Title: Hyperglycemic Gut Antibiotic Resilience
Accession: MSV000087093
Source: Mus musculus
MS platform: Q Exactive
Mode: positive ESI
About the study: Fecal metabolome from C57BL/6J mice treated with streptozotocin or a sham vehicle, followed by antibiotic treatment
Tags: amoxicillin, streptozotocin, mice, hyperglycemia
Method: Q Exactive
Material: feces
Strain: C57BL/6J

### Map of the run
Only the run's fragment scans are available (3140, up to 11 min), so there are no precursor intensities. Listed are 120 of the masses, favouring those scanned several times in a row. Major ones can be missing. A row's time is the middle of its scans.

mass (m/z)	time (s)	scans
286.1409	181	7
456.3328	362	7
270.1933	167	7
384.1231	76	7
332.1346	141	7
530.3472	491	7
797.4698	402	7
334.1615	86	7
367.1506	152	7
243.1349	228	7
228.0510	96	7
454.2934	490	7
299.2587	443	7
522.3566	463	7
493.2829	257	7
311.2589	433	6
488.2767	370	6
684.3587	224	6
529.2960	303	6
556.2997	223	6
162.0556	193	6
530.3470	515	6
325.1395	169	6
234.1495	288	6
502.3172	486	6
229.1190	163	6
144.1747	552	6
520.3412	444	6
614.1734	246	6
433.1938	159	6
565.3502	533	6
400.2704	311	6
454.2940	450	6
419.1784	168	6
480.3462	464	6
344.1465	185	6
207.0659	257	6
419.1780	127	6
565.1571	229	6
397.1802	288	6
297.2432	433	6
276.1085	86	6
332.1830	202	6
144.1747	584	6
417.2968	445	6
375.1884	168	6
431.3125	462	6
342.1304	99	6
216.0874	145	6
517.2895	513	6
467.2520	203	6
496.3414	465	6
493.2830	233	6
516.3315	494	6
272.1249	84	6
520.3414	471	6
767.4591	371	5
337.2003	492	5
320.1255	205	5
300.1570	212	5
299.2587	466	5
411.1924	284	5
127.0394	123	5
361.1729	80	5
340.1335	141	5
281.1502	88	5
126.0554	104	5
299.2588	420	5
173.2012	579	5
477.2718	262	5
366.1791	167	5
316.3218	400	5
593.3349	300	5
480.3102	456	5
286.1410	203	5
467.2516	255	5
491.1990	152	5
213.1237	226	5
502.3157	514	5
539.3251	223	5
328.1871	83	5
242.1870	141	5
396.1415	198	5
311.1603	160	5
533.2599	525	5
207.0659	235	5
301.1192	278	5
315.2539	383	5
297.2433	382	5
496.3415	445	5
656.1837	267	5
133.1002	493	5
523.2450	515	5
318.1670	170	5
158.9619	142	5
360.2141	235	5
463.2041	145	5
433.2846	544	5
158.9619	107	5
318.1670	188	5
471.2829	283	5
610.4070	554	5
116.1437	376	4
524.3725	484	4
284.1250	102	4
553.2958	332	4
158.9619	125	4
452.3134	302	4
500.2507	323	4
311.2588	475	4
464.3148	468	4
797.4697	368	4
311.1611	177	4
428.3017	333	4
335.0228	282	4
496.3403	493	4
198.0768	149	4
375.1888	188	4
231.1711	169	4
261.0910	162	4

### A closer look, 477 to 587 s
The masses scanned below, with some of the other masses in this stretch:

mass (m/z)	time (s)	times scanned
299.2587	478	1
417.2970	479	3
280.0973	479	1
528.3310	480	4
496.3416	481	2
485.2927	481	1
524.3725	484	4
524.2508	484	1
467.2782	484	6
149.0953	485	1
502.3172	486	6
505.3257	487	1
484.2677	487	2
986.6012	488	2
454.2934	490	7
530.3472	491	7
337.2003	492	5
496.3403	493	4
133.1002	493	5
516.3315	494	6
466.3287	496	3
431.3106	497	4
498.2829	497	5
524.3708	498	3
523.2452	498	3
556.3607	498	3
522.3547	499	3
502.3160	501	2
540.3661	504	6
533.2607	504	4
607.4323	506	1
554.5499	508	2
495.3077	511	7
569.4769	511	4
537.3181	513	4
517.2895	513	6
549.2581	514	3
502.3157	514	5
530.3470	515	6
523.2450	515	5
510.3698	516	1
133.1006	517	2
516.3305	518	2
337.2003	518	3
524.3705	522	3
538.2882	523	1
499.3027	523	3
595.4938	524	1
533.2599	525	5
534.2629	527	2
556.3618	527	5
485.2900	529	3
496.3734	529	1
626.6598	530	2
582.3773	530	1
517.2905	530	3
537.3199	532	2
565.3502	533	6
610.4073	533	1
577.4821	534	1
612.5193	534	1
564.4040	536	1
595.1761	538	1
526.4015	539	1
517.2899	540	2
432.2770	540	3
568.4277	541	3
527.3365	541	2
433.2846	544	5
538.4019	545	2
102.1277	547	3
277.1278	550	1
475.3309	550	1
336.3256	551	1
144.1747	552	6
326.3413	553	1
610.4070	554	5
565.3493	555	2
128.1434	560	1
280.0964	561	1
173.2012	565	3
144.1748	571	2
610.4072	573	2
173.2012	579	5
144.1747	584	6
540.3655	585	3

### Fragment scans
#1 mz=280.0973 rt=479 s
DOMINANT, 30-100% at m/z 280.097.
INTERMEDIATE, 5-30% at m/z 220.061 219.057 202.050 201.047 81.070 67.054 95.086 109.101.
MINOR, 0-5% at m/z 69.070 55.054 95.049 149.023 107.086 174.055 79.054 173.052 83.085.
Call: Losses from the precursor: C6H6 to 202.050. Low-mass fragments fit 95.086 C7H11+, 95.049 C6H7O+, 83.085 C6H11+, 81.070 C6H9+, 79.054 C6H7+, 69.070 C5H9+, 67.054 C5H7+, 55.054 C4H7+.

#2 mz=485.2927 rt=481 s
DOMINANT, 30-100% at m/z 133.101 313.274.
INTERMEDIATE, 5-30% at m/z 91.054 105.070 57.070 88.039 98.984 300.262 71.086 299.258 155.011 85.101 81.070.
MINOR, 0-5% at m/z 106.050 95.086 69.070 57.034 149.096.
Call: Best ion formula, uncertain: C29H41O6+. This ion alone may not settle the call. (p = 0.56).
Assigned peaks: 299.258: C18H35O3+; 133.101: C10H13+; 105.070: C8H9+; 95.086: C7H11+; 91.054: C7H7+; 85.101: C6H13+; 81.070: C6H9+; 71.086: C5H11+; 69.070: C5H9+; 57.070: C4H9+

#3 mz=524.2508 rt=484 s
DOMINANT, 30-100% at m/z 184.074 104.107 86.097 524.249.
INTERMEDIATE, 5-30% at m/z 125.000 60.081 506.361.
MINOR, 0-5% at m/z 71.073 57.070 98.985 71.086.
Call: Low-mass fragments fit 104.107 C5H14NO+, 86.097 C5H12N+, 60.081 C3H10N+. Commonly read as 104.107 (choline), though other structures fit.

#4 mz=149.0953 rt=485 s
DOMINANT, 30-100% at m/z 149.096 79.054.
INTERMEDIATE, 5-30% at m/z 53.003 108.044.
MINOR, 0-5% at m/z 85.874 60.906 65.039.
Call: C10H13O+; most likely C10H12O as [M+H]+. No structure assigned. (p = 0.82).
Assigned peaks: 149.096: C10H13O+ precursor; 79.054: C6H7+ (loss of C4H6O); 65.039: C5H5+ (loss of C5H8O); 53.003: C3HO+ (loss of C7H12)
Chance of each structure for C10H12O [M+H]+: Cuminaldehyde, CC(C)c1ccc(C=O)cc1 0.23; 2-(2-methylcyclopenta-1,4-dien-1-yl)but-2-enal, CC=C(C=O)C1=C(C)CC=C1 0.03; not listed 0.74

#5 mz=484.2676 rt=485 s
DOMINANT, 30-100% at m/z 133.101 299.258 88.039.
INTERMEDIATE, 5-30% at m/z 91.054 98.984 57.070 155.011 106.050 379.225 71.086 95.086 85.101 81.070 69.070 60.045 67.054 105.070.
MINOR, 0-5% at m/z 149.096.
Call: Tentatively the lipid LPS 15:0 (C21H42NO9P, [M+H]+). (p = 0.57).
Assigned peaks: 379.225: C18H36O6P+; 299.258: C18H35O3+; 155.011: C3H8O5P+; 149.096: C10H13O+; 133.101: C10H13+; 106.050: C3H8NO3+; 105.070: C8H9+; 98.984: H4O4P+; 95.086: C7H11+; 91.054: C7H7+; 88.039: C3H6NO2+; 85.101: C6H13+; 81.070: C6H9+; 71.086: C5H11+; 69.070: C5H9+; 67.054: C5H7+; 60.045: C2H6NO+; 57.070: C4H9+

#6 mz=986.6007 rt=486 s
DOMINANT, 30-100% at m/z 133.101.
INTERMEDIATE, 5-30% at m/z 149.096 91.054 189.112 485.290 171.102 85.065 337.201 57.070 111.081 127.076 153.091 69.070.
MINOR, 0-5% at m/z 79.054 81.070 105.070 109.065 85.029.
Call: [2M+NH4]+ of C29H40O6, probably CCCc1ccc(C2OC(C(O)CO)C3OC(c4ccc(CCC)cc4)OC(CCC)C3O2)cc1. This ion alone may not settle the call. (p = 0.75).
Assigned peaks: 485.290: C29H41O6+; 337.201: C19H29O5+; 189.112: C9H17O4+; 171.102: C9H15O3+; 153.091: C9H13O2+; 149.096: C10H13O+; 133.101: C10H13+; 127.076: C7H11O2+; 111.081: C7H11O+; 105.070: C8H9+; 91.054: C7H7+ benzyl/tropylium; 85.065: C5H9O+; 81.070: C6H9+; 79.054: C6H7+; 69.070: C5H9+; 57.070: C4H9+

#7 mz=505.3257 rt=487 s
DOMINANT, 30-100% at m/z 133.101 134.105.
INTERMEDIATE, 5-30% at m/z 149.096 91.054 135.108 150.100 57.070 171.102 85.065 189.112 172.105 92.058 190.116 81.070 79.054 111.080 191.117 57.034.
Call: Low-mass fragments fit 171.102 C9H15O3+, 149.096 C10H13O+, 133.101 C10H13+, 111.080 C7H11O+, 91.054 C7H7+, 85.065 C5H9O+, 81.070 C6H9+, 79.054 C6H7+, 57.070 C4H9+, 57.034 C3H5O+. Commonly read as 91.054 (benzyl or tropylium), though other structures fit.

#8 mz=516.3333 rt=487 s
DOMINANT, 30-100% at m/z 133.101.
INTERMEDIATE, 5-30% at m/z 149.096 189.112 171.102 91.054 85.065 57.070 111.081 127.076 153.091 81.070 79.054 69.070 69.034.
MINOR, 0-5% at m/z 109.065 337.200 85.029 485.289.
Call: C30H46NO6+; most likely C30H42O6 as [M+NH4]+. No structure assigned. (p = 0.75).
Assigned peaks: 485.289: C29H41O6+ (loss of CH5N); 337.200: C19H29O5+; 189.112: C9H17O4+; 171.102: C9H15O3+; 153.091: C9H13O2+; 149.096: C10H13O+; 133.101: C10H13+; 127.076: C7H11O2+; 111.081: C7H11O+; 109.065: C7H9O+; 91.054: C7H7+; 85.065: C5H9O+; 85.029: C4H5O2+; 81.070: C6H9+; 79.054: C6H7+; 69.070: C5H9+; 69.034: C4H5O+; 57.070: C4H9+

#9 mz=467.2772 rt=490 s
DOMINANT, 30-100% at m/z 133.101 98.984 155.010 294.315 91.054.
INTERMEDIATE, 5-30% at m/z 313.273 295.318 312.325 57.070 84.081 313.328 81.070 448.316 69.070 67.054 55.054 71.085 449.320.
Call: Low-mass fragments fit 133.101 C10H13+, 91.054 C7H7+, 84.081 C5H10N+, 81.070 C6H9+, 71.085 C5H11+, 69.070 C5H9+, 67.054 C5H7+, 57.070 C4H9+, 55.054 C4H7+. Commonly read as 91.054 (benzyl or tropylium), though other structures fit.

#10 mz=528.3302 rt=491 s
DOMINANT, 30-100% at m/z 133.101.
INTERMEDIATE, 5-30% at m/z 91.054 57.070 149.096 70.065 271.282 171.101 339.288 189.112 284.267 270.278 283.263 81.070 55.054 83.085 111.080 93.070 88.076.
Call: Best ion formula, uncertain: C31H46NO6+. (p = 0.58).
Assigned peaks: 283.263: C18H35O2+; 189.112: C9H17O4+; 171.101: C9H15O3+; 149.096: C10H13O+; 133.101: C10H13+; 111.080: C7H11O+; 93.070: C7H9+; 91.054: C7H7+; 83.085: C6H11+; 81.070: C6H9+; 57.070: C4H9+; 55.054: C4H7+

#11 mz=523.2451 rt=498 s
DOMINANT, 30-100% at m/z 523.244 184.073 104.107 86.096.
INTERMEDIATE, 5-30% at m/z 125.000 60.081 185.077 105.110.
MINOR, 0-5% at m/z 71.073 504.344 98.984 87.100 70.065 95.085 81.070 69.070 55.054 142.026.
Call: Low-mass fragments fit 104.107 C5H14NO+, 86.096 C5H12N+, 60.081 C3H10N+. Commonly read as 104.107 (choline), though other structures fit.

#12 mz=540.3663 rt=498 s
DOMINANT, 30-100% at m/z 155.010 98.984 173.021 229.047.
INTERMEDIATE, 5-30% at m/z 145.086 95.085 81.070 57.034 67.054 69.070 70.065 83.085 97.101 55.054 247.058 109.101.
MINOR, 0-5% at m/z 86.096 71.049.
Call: Low-mass fragments fit 109.101 C8H13+, 97.101 C7H13+, 95.085 C7H11+, 83.085 C6H11+, 81.070 C6H9+, 70.065 C4H8N+, 69.070 C5H9+, 67.054 C5H7+, 57.034 C3H5O+, 55.054 C4H7+. Formula candidates: C26H55NO8P+ 0.42.

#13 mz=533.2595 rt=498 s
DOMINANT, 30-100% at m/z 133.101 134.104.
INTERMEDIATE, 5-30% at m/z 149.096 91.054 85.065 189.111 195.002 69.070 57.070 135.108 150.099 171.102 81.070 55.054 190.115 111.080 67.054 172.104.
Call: Low-mass fragments fit 149.096 C10H13O+, 133.101 C10H13+, 91.054 C7H7+, 85.065 C5H9O+, 81.070 C6H9+, 69.070 C5H9+, 67.054 C5H7+, 57.070 C4H9+, 55.054 C4H7+. Commonly read as 91.054 (benzyl or tropylium), though other structures fit.

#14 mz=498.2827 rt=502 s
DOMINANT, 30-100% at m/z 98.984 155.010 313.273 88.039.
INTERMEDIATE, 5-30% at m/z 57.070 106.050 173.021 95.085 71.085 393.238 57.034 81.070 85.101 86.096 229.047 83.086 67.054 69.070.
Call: Tentatively the lipid LPS 16:0 (C22H44NO9P, [M+H]+). (p = 0.60).
Assigned peaks: 313.273: C19H37O3+; 229.047: C6H14O7P+; 173.021: C3H10O6P+; 155.010: C3H8O5P+; 106.050: C3H8NO3+; 98.984: H4O4P+; 95.085: C7H11+; 88.039: C3H6NO2+; 86.096: C5H12N+; 85.101: C6H13+; 83.086: C6H11+; 81.070: C6H9+; 71.085: C5H11+; 69.070: C5H9+; 67.054: C5H7+; 57.070: C4H9+; 57.034: C3H5O+

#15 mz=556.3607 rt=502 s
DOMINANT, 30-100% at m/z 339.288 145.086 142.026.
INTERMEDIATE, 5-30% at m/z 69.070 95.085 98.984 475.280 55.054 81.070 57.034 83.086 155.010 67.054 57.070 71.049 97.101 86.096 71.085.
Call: Best ion formula, uncertain: C26H55NO9P+. (p = 0.77).
Assigned peaks: 339.288: C21H39O3+; 155.010: C3H8O5P+; 145.086: C7H13O3+; 98.984: H4O4P+; 97.101: C7H13+; 95.085: C7H11+; 83.086: C6H11+; 81.070: C6H9+; 71.085: C5H11+; 71.049: C4H7O+; 69.070: C5H9+; 67.054: C5H7+; 57.070: C4H9+; 57.034: C3H5O+; 55.054: C4H7+

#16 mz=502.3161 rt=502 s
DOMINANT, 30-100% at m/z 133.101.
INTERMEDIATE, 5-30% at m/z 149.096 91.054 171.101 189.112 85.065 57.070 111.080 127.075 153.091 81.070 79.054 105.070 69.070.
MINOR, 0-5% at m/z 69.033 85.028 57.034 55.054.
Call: C29H40O6, [M+NH4]+: CCCc1ccc(C2OC(C(O)CO)C3OC(c4ccc(CCC)cc4)OC(CCC)C3O2)cc1 or an isomer (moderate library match).
Assigned peaks: 189.112: C9H17O4+; 171.101: C9H15O3+; 153.091: C9H13O2+; 149.096: C10H13O+; 133.101: C10H13+; 105.070: C8H9+; 91.054: C7H7+; 85.065: C5H9O+; 79.054: C6H7+

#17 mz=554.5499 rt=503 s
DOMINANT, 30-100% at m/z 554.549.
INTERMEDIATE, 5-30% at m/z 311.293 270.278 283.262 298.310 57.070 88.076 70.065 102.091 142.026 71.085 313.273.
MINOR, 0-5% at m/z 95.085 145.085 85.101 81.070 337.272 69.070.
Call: Composition C35H72NO3+; not identified further. (p = 0.99).
Assigned peaks: 554.549: C35H72NO3+ precursor; 313.273: C19H37O3+; 298.310: C19H40NO+; 283.262: C18H35O2+; 270.278: C17H36NO+; 145.085: C7H13O3+; 95.085: C7H11+; 85.101: C6H13+; 81.070: C6H9+; 71.085: C5H11+; 69.070: C5H9+; 57.070: C4H9+

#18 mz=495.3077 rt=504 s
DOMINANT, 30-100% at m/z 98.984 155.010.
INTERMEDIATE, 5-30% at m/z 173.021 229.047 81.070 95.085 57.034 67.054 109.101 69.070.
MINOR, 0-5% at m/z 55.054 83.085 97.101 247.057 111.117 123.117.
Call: C24H48O8P+; most likely C24H47O8P as [M+H]+. No structure assigned. (p = 0.99). Class: Glycerophospholipids.
Assigned peaks: 229.047: C6H14O7P+; 173.021: C3H10O6P+; 155.010: C3H8O5P+; 109.101: C8H13+; 98.984: H4O4P+; 95.085: C7H11+; 83.085: C6H11+; 81.070: C6H9+; 69.070: C5H9+; 67.054: C5H7+; 57.034: C3H5O+; 55.054: C4H7+

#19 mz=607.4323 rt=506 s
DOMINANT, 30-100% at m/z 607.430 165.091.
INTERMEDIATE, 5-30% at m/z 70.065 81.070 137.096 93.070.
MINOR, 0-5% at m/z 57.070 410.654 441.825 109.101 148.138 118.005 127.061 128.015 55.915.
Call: Low-mass fragments fit 109.101 C8H13+, 93.070 C7H9+, 81.070 C6H9+, 70.065 C4H8N+, 57.070 C4H9+. Commonly read as 70.065 (proline immonium), though other structures fit.

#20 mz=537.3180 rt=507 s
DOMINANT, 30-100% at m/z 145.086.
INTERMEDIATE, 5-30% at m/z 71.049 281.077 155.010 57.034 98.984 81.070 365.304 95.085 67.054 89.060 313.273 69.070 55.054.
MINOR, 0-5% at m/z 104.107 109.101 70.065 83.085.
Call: Best ion formula, uncertain: C26H50O9P+.
Assigned peaks: 155.010: C3H8O5P+; 145.086: C7H13O3+; 109.101: C8H13+; 98.984: H4O4P+; 95.085: C7H11+; 89.060: C4H9O2+; 81.070: C6H9+; 71.049: C4H7O+; 69.070: C5H9+; 67.054: C5H7+; 57.034: C3H5O+; 55.054: C4H7+

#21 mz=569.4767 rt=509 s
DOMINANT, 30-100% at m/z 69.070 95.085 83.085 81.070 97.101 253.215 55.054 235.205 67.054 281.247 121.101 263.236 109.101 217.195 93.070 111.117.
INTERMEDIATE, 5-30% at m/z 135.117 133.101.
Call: Best ion formula, uncertain: C34H65O6+. (p = 0.85).
Assigned peaks: 281.247: C18H33O2+; 217.195: C16H25+; 135.117: C10H15+; 133.101: C10H13+; 121.101: C9H13+; 111.117: C8H15+; 109.101: C8H13+; 97.101: C7H13+; 95.085: C7H11+; 93.070: C7H9+; 83.085: C6H11+; 81.070: C6H9+; 69.070: C5H9+; 67.054: C5H7+; 55.054: C4H7+

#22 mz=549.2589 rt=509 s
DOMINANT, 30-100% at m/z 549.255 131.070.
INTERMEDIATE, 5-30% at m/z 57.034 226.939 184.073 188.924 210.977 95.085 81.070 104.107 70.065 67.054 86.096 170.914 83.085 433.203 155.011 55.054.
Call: Low-mass fragments fit 104.107 C5H14NO+, 95.085 C7H11+, 86.096 C5H12N+, 83.085 C6H11+, 81.070 C6H9+, 70.065 C4H8N+, 67.054 C5H7+, 57.034 C3H5O+, 55.054 C4H7+. Commonly read as 104.107 (choline), 70.065 (proline immonium), though other structures fit.

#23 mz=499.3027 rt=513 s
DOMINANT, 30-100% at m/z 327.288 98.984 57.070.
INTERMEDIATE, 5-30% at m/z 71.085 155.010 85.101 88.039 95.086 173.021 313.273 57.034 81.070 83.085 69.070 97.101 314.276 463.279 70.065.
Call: Tentatively the lipid LPG 17:0 (C23H47O9P, [M+H]+). (p = 0.65).
Assigned peaks: 327.288: C20H39O3+; 313.273: C19H37O3+; 173.021: C3H10O6P+; 155.010: C3H8O5P+; 98.984: H4O4P+; 97.101: C7H13+; 95.086: C7H11+; 85.101: C6H13+; 83.085: C6H11+; 81.070: C6H9+; 71.085: C5H11+; 69.070: C5H9+; 57.070: C4H9+; 57.034: C3H5O+

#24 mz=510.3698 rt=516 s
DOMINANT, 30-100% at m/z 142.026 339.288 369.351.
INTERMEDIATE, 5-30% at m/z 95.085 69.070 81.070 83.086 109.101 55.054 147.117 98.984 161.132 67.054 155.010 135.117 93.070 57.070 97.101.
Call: [M+H]+ of C29H52NO4P; probably CC(C)CCCC(C)C1CCC2C3CC=C4CC(OP(=O)(O)OCCN)CCC4(C)C3CCC12C or a near isomer. (p = 0.76).
Assigned peaks: 369.351: C27H45+; 161.132: C12H17+; 147.117: C11H15+; 142.026: C2H9NO4P+; 135.117: C10H15+; 109.101: C8H13+; 98.984: H4O4P+; 97.101: C7H13+; 95.085: C7H11+; 93.070: C7H9+; 83.086: C6H11+; 81.070: C6H9+; 69.070: C5H9+; 67.054: C5H7+; 57.070: C4H9+; 55.054: C4H7+
Chance of each structure for C29H52NO4P [M+H]+: CC(C)CCCC(C)C1CCC2C3CC=C4CC(OP(=O)(O)OCCN)CCC4(C)C3CCC12C 0.35; not listed 0.65

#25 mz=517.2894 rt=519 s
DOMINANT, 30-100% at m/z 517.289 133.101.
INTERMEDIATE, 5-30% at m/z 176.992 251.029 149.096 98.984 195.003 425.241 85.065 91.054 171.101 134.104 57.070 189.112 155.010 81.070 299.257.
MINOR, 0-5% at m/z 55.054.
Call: Tentatively the lipid LPG O-18:2 (C24H47O8P, [M+Na]+). This scan alone may not settle the call. (p = 0.59).
Assigned peaks: 517.289: C24H47NaO8P+ precursor; 251.029: C6H13NaO7P+; 195.003: C3H9NaO6P+; 189.112: C9H17O4+; 171.101: C9H15O3+; 149.096: C10H13O+; 133.101: C10H13+; 91.054: C7H7+; 85.065: C5H9O+; 81.070: C6H9+; 57.070: C4H9+; 55.054: C4H7+

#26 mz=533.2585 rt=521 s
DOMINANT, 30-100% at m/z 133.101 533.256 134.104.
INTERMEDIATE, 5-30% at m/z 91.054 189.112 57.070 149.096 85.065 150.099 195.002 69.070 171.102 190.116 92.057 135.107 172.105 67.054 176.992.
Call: Low-mass fragments fit 171.102 C9H15O3+, 133.101 C10H13+, 91.054 C7H7+, 69.070 C5H9+, 67.054 C5H7+, 57.070 C4H9+. Commonly read as 91.054 (benzyl or tropylium), though other structures fit.

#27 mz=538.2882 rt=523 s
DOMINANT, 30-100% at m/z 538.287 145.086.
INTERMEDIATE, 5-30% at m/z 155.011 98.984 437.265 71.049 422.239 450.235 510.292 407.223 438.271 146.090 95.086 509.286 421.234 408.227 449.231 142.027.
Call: Best ion formula, uncertain: C24H44NO12+. The call may need more than this one scan. (p = 0.57).
Assigned peaks: 538.287: C24H44NO12+ precursor; 510.292: C23H44NO11+ (loss of CO); 450.235: C20H36NO10+ (loss of C4H8O2); 438.271: C20H40NO9+; 422.239: C19H36NO9+; 145.086: C7H13O3+; 142.027: C6H6O4+•; 95.086: C7H11+; 71.049: C4H7O+

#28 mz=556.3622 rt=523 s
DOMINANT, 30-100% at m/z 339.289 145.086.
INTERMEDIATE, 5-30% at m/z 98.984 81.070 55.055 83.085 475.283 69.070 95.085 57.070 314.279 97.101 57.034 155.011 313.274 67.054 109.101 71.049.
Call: Likely the lipid LPG 20:1 (C26H51O9P, [M+NH4]+). (p = 0.76).
Assigned peaks: 475.283: C24H44O7P+; 339.289: C21H39O3+; 313.274: C19H37O3+; 155.011: C3H8O5P+; 145.086: C7H13O3+; 109.101: C8H13+; 98.984: H4O4P+; 97.101: C7H13+; 95.085: C7H11+; 83.085: C6H11+; 81.070: C6H9+; 71.049: C4H7O+; 69.070: C5H9+; 67.054: C5H7+; 57.070: C4H9+; 57.034: C3H5O+; 55.055: C4H7+

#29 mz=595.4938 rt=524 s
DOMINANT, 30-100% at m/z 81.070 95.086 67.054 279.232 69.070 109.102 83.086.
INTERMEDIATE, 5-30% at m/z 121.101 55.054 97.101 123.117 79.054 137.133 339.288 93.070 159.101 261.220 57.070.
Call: Best ion formula, uncertain: C36H67O6+.
Assigned peaks: 279.232: C18H31O2+; 159.101: C8H15O3+; 137.133: C10H17+; 123.117: C9H15+; 121.101: C9H13+; 109.102: C8H13+; 97.101: C7H13+; 95.086: C7H11+; 93.070: C7H9+; 83.086: C6H11+; 81.070: C6H9+; 79.054: C6H7+; 69.070: C5H9+; 67.054: C5H7+; 57.070: C4H9+; 55.054: C4H7+

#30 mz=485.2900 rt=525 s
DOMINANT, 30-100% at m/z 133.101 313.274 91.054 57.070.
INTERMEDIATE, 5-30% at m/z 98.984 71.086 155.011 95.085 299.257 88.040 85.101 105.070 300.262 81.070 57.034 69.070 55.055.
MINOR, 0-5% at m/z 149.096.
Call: Tentatively the lipid LPG 16:0 (C22H45O9P, [M+H]+). (p = 0.64).
Assigned peaks: 313.274: C19H37O3+; 155.011: C3H8O5P+; 149.096: C10H13O+; 133.101: C10H13+; 105.070: C8H9+; 98.984: H4O4P+; 95.085: C7H11+; 91.054: C7H7+; 85.101: C6H13+; 81.070: C6H9+; 71.086: C5H11+; 69.070: C5H9+; 57.070: C4H9+; 57.034: C3H5O+; 55.055: C4H7+

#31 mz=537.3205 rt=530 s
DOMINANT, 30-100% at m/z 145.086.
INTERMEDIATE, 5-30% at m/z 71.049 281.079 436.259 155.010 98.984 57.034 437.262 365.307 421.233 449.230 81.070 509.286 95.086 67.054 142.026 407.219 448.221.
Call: Best ion formula, uncertain: C26H50O9P+.
Assigned peaks: 509.286: C24H46O9P+ (loss of C2H4); 449.230: C21H38O8P+ (loss of C5H12O); 407.219: C19H36O7P+; 365.307: C23H41O3+; 281.079: C10H18O7P+; 155.010: C3H8O5P+; 145.086: C7H13O3+; 98.984: H4O4P+; 95.086: C7H11+; 81.070: C6H9+; 71.049: C4H7O+; 67.054: C5H7+; 57.034: C3H5O+

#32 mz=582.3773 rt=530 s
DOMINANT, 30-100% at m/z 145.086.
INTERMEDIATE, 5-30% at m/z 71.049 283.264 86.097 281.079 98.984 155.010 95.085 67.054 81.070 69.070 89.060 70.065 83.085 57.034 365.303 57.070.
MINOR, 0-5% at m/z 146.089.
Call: Best ion formula, uncertain: C28H57NO9P+. (p = 0.66).
Assigned peaks: 283.264: C18H35O2+; 281.079: C10H18O7P+; 155.010: C3H8O5P+; 145.086: C7H13O3+; 98.984: H4O4P+; 95.085: C7H11+; 89.060: C4H9O2+; 83.085: C6H11+; 81.070: C6H9+; 71.049: C4H7O+; 69.070: C5H9+; 67.054: C5H7+; 57.070: C4H9+; 57.034: C3H5O+

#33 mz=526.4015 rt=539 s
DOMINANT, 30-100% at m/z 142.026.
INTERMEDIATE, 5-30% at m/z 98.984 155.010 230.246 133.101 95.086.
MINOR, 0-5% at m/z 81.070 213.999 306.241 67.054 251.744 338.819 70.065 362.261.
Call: Low-mass fragments fit 133.101 C10H13+, 95.086 C7H11+.

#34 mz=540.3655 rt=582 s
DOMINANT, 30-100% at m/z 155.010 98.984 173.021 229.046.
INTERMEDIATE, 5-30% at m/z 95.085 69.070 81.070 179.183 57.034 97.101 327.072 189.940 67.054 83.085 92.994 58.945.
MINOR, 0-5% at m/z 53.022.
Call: Low-mass fragments fit 95.085 C7H11+, 83.085 C6H11+, 81.070 C6H9+, 69.070 C5H9+, 67.054 C5H7+, 57.034 C3H5O+.

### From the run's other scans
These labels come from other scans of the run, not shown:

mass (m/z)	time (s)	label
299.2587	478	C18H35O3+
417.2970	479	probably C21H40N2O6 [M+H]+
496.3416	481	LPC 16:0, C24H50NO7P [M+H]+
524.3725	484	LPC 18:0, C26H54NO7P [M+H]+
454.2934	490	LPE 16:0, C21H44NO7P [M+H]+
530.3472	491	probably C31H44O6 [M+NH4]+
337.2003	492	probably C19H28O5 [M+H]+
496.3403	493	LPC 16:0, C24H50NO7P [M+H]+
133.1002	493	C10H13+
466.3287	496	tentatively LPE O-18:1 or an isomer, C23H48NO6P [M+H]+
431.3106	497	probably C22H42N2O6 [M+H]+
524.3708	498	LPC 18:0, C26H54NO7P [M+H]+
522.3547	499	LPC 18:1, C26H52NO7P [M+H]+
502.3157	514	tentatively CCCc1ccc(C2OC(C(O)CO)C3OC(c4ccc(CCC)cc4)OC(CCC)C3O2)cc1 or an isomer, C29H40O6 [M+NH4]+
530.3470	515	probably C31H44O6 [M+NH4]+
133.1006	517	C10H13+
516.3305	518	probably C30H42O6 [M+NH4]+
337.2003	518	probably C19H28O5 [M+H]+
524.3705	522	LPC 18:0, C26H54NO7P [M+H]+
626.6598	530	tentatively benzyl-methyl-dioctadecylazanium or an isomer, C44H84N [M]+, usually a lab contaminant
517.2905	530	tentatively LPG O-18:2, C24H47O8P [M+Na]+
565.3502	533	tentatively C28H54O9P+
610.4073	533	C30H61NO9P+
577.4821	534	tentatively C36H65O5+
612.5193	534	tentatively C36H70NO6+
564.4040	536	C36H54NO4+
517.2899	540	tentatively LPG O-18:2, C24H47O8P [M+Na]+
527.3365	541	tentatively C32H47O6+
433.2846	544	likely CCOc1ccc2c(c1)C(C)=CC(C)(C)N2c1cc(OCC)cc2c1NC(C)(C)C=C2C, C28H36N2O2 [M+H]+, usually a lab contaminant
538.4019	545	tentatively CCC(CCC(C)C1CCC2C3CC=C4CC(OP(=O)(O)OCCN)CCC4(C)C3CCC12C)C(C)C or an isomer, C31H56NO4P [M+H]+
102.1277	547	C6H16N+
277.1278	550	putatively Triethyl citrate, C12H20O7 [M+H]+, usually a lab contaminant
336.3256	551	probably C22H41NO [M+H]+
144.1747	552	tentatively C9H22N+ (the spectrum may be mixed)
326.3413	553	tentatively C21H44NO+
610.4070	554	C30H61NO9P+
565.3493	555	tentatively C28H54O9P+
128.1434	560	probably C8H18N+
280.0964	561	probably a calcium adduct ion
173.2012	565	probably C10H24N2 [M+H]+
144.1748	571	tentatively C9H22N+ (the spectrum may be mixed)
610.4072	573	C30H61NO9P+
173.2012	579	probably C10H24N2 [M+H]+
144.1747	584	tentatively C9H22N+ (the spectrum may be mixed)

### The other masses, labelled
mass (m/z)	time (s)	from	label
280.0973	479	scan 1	no label
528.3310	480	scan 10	tentatively C31H46NO6+
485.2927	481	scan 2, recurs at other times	tentatively C29H41O6+ (perhaps background, or a peak's tail)
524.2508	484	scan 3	no label
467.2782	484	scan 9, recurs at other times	no label (perhaps background, or a peak's tail)
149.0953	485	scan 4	probably C10H12O [M+H]+
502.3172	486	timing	probably [M+NH4]+ of the molecule that gives 986.6012 (C29H40O6)
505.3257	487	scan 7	no label
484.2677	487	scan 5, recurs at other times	tentatively LPS 15:0, C21H42NO9P [M+H]+ (perhaps background, or a peak's tail)
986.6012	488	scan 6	likely CCCc1ccc(C2OC(C(O)CO)C3OC(c4ccc(CCC)cc4)OC(CCC)C3O2)cc1, C29H40O6 [2M+NH4]+
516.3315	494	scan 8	probably C30H42O6 [M+NH4]+
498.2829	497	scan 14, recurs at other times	tentatively LPS 16:0, C22H44NO9P [M+H]+ (perhaps background, or a peak's tail)
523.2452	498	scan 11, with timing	probably [M+K]+ of the molecule that gives 502.3160 (C29H40O6)
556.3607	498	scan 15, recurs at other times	tentatively C26H55NO9P+ (perhaps background, or a peak's tail)
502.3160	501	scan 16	tentatively CCCc1ccc(C2OC(C(O)CO)C3OC(c4ccc(CCC)cc4)OC(CCC)C3O2)cc1 or an isomer, C29H40O6 [M+NH4]+
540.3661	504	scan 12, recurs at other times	no label (perhaps background, or a peak's tail)
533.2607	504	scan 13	no label
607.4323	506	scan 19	no label
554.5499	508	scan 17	C35H72NO3+
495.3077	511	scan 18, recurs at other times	probably C24H47O8P [M+H]+ (perhaps background, or a peak's tail)
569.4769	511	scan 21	tentatively C34H65O6+
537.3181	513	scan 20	tentatively C26H50O9P+
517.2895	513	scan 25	tentatively LPG O-18:2, C24H47O8P [M+Na]+
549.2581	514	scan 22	no label
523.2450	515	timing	probably [M+K]+ of the molecule that gives 502.3157 (C29H40O6)
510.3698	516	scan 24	likely CC(C)CCCC(C)C1CCC2C3CC=C4CC(OP(=O)(O)OCCN)CCC4(C)C3CCC12C or an isomer, C29H52NO4P [M+H]+
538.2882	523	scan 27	tentatively C24H44NO12+
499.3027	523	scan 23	tentatively LPG 17:0, C23H47O9P [M+H]+
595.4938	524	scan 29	tentatively C36H67O6+
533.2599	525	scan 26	no label
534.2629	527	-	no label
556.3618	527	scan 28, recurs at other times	likely LPG 20:1, C26H51O9P [M+NH4]+ (perhaps background, or a peak's tail)
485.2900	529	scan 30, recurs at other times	tentatively LPG 16:0, C22H45O9P [M+H]+ (perhaps background, or a peak's tail)
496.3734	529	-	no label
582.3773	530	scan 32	tentatively C28H57NO9P+
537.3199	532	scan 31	tentatively C26H50O9P+
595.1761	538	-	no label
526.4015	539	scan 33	no label
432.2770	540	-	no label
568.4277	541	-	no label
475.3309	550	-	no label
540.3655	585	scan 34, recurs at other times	no label (perhaps background, or a peak's tail)

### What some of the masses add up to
- At 488 s, 2 masses probably come from one molecule, likely CCCc1ccc(C2OC(C(O)CO)C3OC(c4ccc(CCC)cc4)OC(CCC)C3O2)cc1 (C29H40O6): 986.6012 [2M+NH4]+ and 502.3172 [M+NH4]+.
- At 501 s, 2 masses probably come from one molecule, tentatively CCCc1ccc(C2OC(C(O)CO)C3OC(c4ccc(CCC)cc4)OC(CCC)C3O2)cc1 or an isomer (C29H40O6): 502.3160 [M+NH4]+ and 523.2452 [M+K]+.
- At 514 s, 2 masses probably come from one molecule, tentatively CCCc1ccc(C2OC(C(O)CO)C3OC(c4ccc(CCC)cc4)OC(CCC)C3O2)cc1 or an isomer (C29H40O6): 502.3157 [M+NH4]+ and 523.2450 [M+K]+.